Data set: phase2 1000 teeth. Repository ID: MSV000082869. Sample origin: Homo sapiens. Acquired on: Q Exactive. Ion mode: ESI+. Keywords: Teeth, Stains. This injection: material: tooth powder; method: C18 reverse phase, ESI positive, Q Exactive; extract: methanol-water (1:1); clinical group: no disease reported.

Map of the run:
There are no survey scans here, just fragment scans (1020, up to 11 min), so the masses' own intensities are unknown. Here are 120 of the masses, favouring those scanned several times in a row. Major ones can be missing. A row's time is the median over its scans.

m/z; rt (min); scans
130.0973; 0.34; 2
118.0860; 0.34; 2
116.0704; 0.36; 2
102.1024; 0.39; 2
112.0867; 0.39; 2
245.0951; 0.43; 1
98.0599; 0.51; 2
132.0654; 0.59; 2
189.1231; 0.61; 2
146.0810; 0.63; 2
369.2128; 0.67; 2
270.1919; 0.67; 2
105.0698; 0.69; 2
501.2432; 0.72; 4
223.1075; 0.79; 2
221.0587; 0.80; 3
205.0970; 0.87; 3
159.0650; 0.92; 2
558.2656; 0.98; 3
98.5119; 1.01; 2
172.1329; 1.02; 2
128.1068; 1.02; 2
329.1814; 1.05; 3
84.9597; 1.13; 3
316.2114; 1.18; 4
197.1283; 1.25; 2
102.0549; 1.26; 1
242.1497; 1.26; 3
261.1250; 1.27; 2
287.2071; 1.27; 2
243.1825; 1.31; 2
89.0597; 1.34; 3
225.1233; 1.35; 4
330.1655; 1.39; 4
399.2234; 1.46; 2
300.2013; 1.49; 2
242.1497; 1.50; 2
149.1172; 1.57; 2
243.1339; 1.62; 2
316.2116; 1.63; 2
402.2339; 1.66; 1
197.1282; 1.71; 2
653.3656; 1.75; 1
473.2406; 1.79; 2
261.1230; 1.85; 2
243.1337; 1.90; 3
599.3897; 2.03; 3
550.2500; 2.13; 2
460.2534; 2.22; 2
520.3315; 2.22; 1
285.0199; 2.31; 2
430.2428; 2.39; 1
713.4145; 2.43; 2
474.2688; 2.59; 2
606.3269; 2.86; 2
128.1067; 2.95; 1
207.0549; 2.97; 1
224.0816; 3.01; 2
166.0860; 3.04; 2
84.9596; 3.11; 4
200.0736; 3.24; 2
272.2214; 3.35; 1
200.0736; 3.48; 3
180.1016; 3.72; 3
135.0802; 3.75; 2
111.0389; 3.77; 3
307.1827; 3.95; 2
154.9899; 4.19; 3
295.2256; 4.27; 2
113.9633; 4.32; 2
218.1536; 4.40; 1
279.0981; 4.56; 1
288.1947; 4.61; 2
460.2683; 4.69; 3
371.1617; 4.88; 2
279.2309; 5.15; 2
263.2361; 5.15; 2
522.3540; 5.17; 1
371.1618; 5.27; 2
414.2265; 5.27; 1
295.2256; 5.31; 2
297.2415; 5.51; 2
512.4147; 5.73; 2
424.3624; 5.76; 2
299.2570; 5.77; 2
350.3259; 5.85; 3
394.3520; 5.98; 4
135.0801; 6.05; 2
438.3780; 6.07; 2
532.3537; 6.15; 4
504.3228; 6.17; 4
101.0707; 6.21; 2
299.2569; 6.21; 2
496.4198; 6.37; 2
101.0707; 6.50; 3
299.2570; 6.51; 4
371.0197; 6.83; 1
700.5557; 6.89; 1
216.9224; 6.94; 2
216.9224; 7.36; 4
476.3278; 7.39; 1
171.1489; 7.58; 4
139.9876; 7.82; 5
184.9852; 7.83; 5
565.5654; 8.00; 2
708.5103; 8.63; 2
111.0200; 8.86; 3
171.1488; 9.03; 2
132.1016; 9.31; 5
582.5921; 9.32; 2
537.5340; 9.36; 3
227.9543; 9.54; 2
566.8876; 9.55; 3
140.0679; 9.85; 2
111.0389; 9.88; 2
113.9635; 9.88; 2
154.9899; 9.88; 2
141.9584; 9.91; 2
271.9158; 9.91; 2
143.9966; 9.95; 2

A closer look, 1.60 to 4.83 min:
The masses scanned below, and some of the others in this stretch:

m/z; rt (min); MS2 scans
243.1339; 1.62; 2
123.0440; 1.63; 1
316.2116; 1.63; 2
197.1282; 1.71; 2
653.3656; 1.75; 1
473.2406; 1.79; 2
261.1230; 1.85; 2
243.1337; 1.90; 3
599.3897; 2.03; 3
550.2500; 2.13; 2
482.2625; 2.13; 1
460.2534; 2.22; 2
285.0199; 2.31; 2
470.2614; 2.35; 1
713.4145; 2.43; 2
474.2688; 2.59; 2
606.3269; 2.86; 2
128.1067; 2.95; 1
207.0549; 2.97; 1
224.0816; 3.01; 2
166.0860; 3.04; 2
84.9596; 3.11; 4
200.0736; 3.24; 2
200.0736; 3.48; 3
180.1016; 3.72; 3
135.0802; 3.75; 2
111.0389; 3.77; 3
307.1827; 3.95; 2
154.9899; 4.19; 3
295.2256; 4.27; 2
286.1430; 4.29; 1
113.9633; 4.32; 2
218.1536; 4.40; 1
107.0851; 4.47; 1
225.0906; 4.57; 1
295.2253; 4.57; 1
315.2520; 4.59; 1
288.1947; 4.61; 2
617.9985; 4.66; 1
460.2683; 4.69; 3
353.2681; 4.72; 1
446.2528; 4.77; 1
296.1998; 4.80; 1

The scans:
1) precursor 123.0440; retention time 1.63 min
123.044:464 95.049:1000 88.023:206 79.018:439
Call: Likely formula C7H6O2 ([M+H]+, ion C7H7O2+).
Peak assignments:
- 123.044: precursor
- 95.049: C6H7O+
- 79.018: C5H3O+
Possible structures for C7H6O2 [M+H]+ (probability):
- 4-hydroxybenzaldehyde, O=Cc1ccc(O)cc1 (20%)
- something else (80%)

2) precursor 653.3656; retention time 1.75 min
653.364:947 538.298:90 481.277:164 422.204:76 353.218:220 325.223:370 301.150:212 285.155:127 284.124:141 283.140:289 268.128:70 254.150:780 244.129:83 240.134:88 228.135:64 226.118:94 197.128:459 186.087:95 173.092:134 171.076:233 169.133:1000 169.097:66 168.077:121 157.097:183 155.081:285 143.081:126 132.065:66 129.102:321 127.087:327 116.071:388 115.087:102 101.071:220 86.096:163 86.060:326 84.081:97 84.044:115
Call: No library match. No formula scored well. Small ions: 173.092 C7H13N2O3+, 171.076 C7H11N2O3+, 169.133 C9H17N2O+, 157.097 C7H13N2O2+, 155.081 C7H11N2O2+, 143.081 C6H11N2O2+, 132.065 C5H10NO3+, 129.102 C6H13N2O+, 127.087 C6H11N2O+, 116.071 C5H10NO2+, 115.087 C5H11N2O+, 101.071 C4H9N2O+, 86.096 C5H12N+, 86.060 C4H8NO+, 84.081 C5H10N+, 84.044 C4H6NO+.

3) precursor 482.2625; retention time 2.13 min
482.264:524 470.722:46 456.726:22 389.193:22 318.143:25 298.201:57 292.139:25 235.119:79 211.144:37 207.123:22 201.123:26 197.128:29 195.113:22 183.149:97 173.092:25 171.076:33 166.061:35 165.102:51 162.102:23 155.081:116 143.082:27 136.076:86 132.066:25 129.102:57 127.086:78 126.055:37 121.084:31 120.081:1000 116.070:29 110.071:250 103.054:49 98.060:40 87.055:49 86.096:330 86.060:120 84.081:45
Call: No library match. No formula scored well. Small ions: 165.102 C9H13N2O+, 155.081 C7H11N2O2+, 136.076 C8H10NO+, 129.102 C6H13N2O+, 127.086 C6H11N2O+, 120.081 C8H10N+, 110.071 C5H8N3+, 86.096 C5H12N+, 86.060 C4H8NO+.

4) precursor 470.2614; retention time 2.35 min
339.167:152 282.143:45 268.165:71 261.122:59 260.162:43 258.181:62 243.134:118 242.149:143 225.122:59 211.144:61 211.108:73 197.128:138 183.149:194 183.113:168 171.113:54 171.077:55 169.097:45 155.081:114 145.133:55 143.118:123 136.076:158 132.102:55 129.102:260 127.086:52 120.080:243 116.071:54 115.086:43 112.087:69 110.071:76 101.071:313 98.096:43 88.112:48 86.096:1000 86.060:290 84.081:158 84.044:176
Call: Likely formula C21H35N5O7 ([M+H]+, ion C21H36N5O7+). Likely class: Polypeptides. This scan alone may not settle the call.
Peak assignments:
- 339.167: C15H23N4O5+
- 268.165: C13H22N3O3+
- 258.181: C12H24N3O3+
- 243.134: C11H19N2O4+
- 242.149: C11H20N3O3+
- 211.144: C11H19N2O2+
- 211.108: C10H15N2O3+
- 197.128: C10H17N2O2+
- 183.149: C10H19N2O+
- 183.113: C9H15N2O2+
- 171.113: C8H15N2O2+
- 171.077: C7H11N2O3+
- 169.097: C8H13N2O2+
- 155.081: C7H11N2O2+
- 145.133: C7H17N2O+
- 143.118: C7H15N2O+
- 136.076: C8H10NO+
- 132.102: C6H14NO2+
- 129.102: C6H13N2O+
- 127.086: C6H11N2O+
- 120.080: C8H10N+
- 116.071: C5H10NO2+
- 115.086: C5H11N2O+
- 112.087: C5H10N3+
- 110.071: C5H8N3+
- 101.071: C4H9N2O+
- 98.096: C6H12N+
- 88.112: C5H14N+
- 86.096: C5H12N+
- 86.060: C4H8NO+
- 84.081: C5H10N+
- 84.044: C4H6NO+

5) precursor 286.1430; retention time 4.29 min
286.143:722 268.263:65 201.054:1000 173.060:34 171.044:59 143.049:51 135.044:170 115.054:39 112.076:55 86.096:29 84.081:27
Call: Piperine, C17H19NO3, [M+H]+, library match (level 2). SMILES O=C(C=CC=Cc1ccc2c(c1)OCO2)N1CCCCC1. Compound class: Alkaloids and derivatives.
Peak assignments:
- 286.143: precursor
- 201.054: C12H9O3+ from *C(=O)C=CC=Cc1ccc2c(c1)OCO2
- 173.060: C11H9O2+ from *C=CC=Cc1ccc2c(c1)OCO2
- 171.044: C11H7O2+
- 143.049: C10H7O+
- 135.044: C8H7O2+
- 115.054: C9H7+
- 112.076: C6H10NO+ from *C(=O)N1CCCCC1
- 86.096: C5H12N+ from *N1CCCCC1
- 84.081: C5H10N+ tetrahydropyridinium (piperidine type)

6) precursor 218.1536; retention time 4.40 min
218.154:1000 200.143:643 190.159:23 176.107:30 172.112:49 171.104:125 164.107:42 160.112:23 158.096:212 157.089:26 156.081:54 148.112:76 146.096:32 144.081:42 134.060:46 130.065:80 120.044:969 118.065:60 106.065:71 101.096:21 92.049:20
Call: Likely formula C14H19NO ([M+H]+, ion C14H20NO+).
Peak assignments:
- 218.154: precursor
- 200.143: C14H18N+
- 172.112: C12H14N+
- 171.104: C12H13N+•
- 164.107: C10H14NO+
- 158.096: C11H12N+
- 156.081: C11H10N+
- 148.112: C10H14N+
- 144.081: C10H10N+
- 134.060: C8H8NO+
- 130.065: C9H8N+
- 120.044: C7H6NO+
- 118.065: C8H8N+
- 106.065: C7H8N+

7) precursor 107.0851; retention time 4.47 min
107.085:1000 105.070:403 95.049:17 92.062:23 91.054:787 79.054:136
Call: Ion formula C8H11+; adduct and structure open.
Peak assignments:
- 107.085: precursor
- 91.054: C7H7+
- 79.054: C6H7+
Possible structures for C8H12O [M+H-H2O]+ (probability):
- 2,5-dimethylcyclohexa-2,4-dien-1-ol, CC1=CC=C(C)C(O)C1 (7%)
- 1,5-dimethylcyclohexa-2,4-dien-1-ol, CC1=CC=CC(C)(O)C1 (6%)
- 1,4-dimethylcyclohexa-2,4-dien-1-ol, CC1=CCC(C)(O)C=C1 (5%)
- something else (82%)

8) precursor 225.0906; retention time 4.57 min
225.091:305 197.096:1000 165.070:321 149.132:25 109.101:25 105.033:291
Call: Ion formula C15H13O2+; adduct and structure open.
Peak assignments:
- 225.091: precursor
- 197.096: C14H13O+
- 165.070: C13H9+
- 105.033: C7H5O+

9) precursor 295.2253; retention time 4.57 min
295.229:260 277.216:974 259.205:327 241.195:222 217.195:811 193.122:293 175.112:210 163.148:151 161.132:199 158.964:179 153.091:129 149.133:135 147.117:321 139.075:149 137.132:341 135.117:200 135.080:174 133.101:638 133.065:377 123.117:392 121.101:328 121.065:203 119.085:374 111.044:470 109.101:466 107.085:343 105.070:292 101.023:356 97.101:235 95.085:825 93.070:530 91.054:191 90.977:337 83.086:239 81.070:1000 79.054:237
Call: Ion formula C18H31O3+; adduct and structure open.
Peak assignments:
- 295.229: precursor
- 277.216: C18H29O2+
- 259.205: C18H27O+
- 241.195: C18H25+
- 217.195: C16H25+
- 193.122: C12H17O2+
- 163.148: C12H19+
- 161.132: C12H17+
- 153.091: C9H13O2+
- 149.133: C11H17+
- 147.117: C11H15+
- 139.075: C8H11O2+
- 137.132: C10H17+
- 135.117: C10H15+
- 135.080: C9H11O+
- 133.101: C10H13+
- 133.065: C9H9O+
- 123.117: C9H15+
- 121.101: C9H13+
- 121.065: C8H9O+
- 119.085: C9H11+
- 111.044: C6H7O2+
- 109.101: C8H13+
- 107.085: C8H11+
- 105.070: C8H9+
- 101.023: C4H5O3+
- 97.101: C7H13+
- 95.085: C7H11+
- 93.070: C7H9+
- 91.054: C7H7+
- 83.086: C6H11+
- 81.070: C6H9+
- 79.054: C6H7+

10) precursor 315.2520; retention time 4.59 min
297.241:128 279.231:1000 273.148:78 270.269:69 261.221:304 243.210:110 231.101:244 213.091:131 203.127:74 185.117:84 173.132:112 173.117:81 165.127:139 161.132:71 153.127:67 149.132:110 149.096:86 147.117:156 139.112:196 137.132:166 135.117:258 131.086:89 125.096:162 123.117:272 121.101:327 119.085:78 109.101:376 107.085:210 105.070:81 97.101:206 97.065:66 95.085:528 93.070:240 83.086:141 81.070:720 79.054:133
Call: Likely formula C18H34O4 ([M+H]+, ion C18H35O4+).
Peak assignments:
- 297.241: C18H33O3+
- 279.231: C18H31O2+
- 261.221: C18H29O+
- 243.210: C18H27+
- 203.127: C10H19O4+
- 185.117: C10H17O3+
- 173.132: C13H17+
- 173.117: C9H17O3+
- 165.127: C11H17O+
- 161.132: C12H17+
- 153.127: C10H17O+
- 149.132: C11H17+
- 149.096: C10H13O+
- 147.117: C11H15+
- 139.112: C9H15O+
- 137.132: C10H17+
- 135.117: C10H15+
- 131.086: C10H11+
- 125.096: C8H13O+
- 123.117: C9H15+
- 121.101: C9H13+
- 119.085: C9H11+
- 109.101: C8H13+
- 107.085: C8H11+
- 105.070: C8H9+
- 97.101: C7H13+
- 97.065: C6H9O+
- 95.085: C7H11+
- 93.070: C7H9+
- 83.086: C6H11+
- 81.070: C6H9+
- 79.054: C6H7+
Possible structures for C18H34O4 [M+H]+ (probability):
- 18-hydroxy-(9,10)-epoxy-octadecanoate, O=C(O)CCCCCCCC1OC1CCCCCCCCO (10%)
- something else (90%)

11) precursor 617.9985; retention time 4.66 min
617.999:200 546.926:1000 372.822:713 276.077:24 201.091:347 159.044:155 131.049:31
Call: Likely inorganic or metal-containing ion.

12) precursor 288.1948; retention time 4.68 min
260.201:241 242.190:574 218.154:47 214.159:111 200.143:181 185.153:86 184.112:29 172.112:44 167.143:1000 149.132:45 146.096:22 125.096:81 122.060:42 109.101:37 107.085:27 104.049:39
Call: Ion formula C18H26NO2+; adduct and structure open.
Peak assignments:
- 260.201: C17H26NO+
- 242.190: C17H24N+
- 218.154: C14H20NO+
- 214.159: C15H20N+
- 200.143: C14H18N+
- 185.153: C11H21O2+
- 172.112: C12H14N+
- 167.143: C11H19O+
- 149.132: C11H17+
- 125.096: C8H13O+
- 122.060: C7H8NO+

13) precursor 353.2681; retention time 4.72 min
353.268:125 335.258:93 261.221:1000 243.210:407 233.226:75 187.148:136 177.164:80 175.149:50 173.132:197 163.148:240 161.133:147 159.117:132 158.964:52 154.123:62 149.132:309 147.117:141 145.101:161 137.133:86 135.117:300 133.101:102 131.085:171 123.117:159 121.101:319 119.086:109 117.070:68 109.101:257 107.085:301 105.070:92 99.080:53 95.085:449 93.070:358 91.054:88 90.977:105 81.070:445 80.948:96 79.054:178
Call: Lipid MG 18:3 (C21H36O4, [M+H]+); chains and positions are not fixed.
Peak assignments:
- 353.268: precursor
- 335.258: C21H35O3+
- 261.221: C18H29O+
- 243.210: C18H27+
- 233.226: C17H29+
- 187.148: C14H19+
- 177.164: C13H21+
- 175.149: C13H19+
- 173.132: C13H17+
- 163.148: C12H19+
- 161.133: C12H17+
- 159.117: C12H15+
- 149.132: C11H17+
- 147.117: C11H15+
- 145.101: C11H13+
- 137.133: C10H17+
- 135.117: C10H15+
- 133.101: C10H13+
- 131.085: C10H11+
- 123.117: C9H15+
- 121.101: C9H13+
- 119.086: C9H11+
- 117.070: C9H9+
- 109.101: C8H13+
- 107.085: C8H11+
- 105.070: C8H9+
- 99.080: C6H11O+
- 95.085: C7H11+
- 93.070: C7H9+
- 91.054: C7H7+
- 81.070: C6H9+
- 79.054: C6H7+

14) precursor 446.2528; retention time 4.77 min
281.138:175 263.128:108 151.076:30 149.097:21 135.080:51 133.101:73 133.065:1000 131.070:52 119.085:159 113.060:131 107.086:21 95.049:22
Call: Ion formula C25H36NO6+; adduct and structure open.
Peak assignments:
- 281.138: C15H21O5+
- 263.128: C15H19O4+
- 135.080: C9H11O+
- 133.101: C10H13+
- 133.065: C9H9O+
- 131.070: C6H11O3+
- 119.085: C9H11+
- 113.060: C6H9O2+

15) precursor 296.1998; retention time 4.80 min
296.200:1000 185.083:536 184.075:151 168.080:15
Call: Ion formula C20H26NO+; adduct and structure open. Likely class: Quinolines and derivatives.
Peak assignments:
- 296.200: precursor
- 185.083: C12H11NO+•
- 184.075: C12H10NO+

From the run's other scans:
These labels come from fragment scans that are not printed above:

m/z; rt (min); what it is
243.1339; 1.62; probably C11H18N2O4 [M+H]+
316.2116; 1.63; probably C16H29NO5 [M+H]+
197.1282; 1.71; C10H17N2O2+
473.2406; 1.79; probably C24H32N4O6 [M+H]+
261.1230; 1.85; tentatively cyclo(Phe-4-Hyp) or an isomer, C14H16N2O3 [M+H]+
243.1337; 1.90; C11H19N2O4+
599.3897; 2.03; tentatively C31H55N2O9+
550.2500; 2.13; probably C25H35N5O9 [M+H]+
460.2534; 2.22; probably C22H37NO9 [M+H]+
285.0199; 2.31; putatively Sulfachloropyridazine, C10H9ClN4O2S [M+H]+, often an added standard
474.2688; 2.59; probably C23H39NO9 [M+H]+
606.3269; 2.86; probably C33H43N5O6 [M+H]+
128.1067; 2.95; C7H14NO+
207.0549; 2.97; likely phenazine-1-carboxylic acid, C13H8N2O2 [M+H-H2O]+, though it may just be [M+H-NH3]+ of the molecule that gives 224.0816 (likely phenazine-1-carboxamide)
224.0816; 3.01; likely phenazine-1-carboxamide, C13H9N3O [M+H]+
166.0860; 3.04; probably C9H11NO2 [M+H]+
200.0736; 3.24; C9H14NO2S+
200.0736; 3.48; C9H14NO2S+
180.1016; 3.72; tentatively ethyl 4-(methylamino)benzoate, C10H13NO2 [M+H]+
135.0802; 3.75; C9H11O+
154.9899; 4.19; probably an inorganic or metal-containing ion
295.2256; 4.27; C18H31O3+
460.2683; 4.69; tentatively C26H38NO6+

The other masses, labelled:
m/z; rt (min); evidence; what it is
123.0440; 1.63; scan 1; probably C7H6O2 [M+H]+
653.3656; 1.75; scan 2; unknown
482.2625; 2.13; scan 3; unknown
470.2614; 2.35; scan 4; probably C21H35N5O7 [M+H]+
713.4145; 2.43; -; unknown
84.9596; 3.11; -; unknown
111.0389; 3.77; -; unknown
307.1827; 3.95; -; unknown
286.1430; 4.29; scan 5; putatively Piperine, C17H19NO3 [M+H]+
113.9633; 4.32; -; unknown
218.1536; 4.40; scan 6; probably C14H19NO [M+H]+
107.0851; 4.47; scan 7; C8H11+
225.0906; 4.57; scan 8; C15H13O2+
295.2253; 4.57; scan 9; C18H31O3+
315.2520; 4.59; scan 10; probably C18H34O4 [M+H]+
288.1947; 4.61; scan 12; C18H26NO2+
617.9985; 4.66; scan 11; probably an inorganic or metal-containing ion
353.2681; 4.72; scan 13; MG 18:3, C21H36O4 [M+H]+
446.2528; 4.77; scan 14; C25H36NO6+
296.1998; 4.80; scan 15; C20H26NO+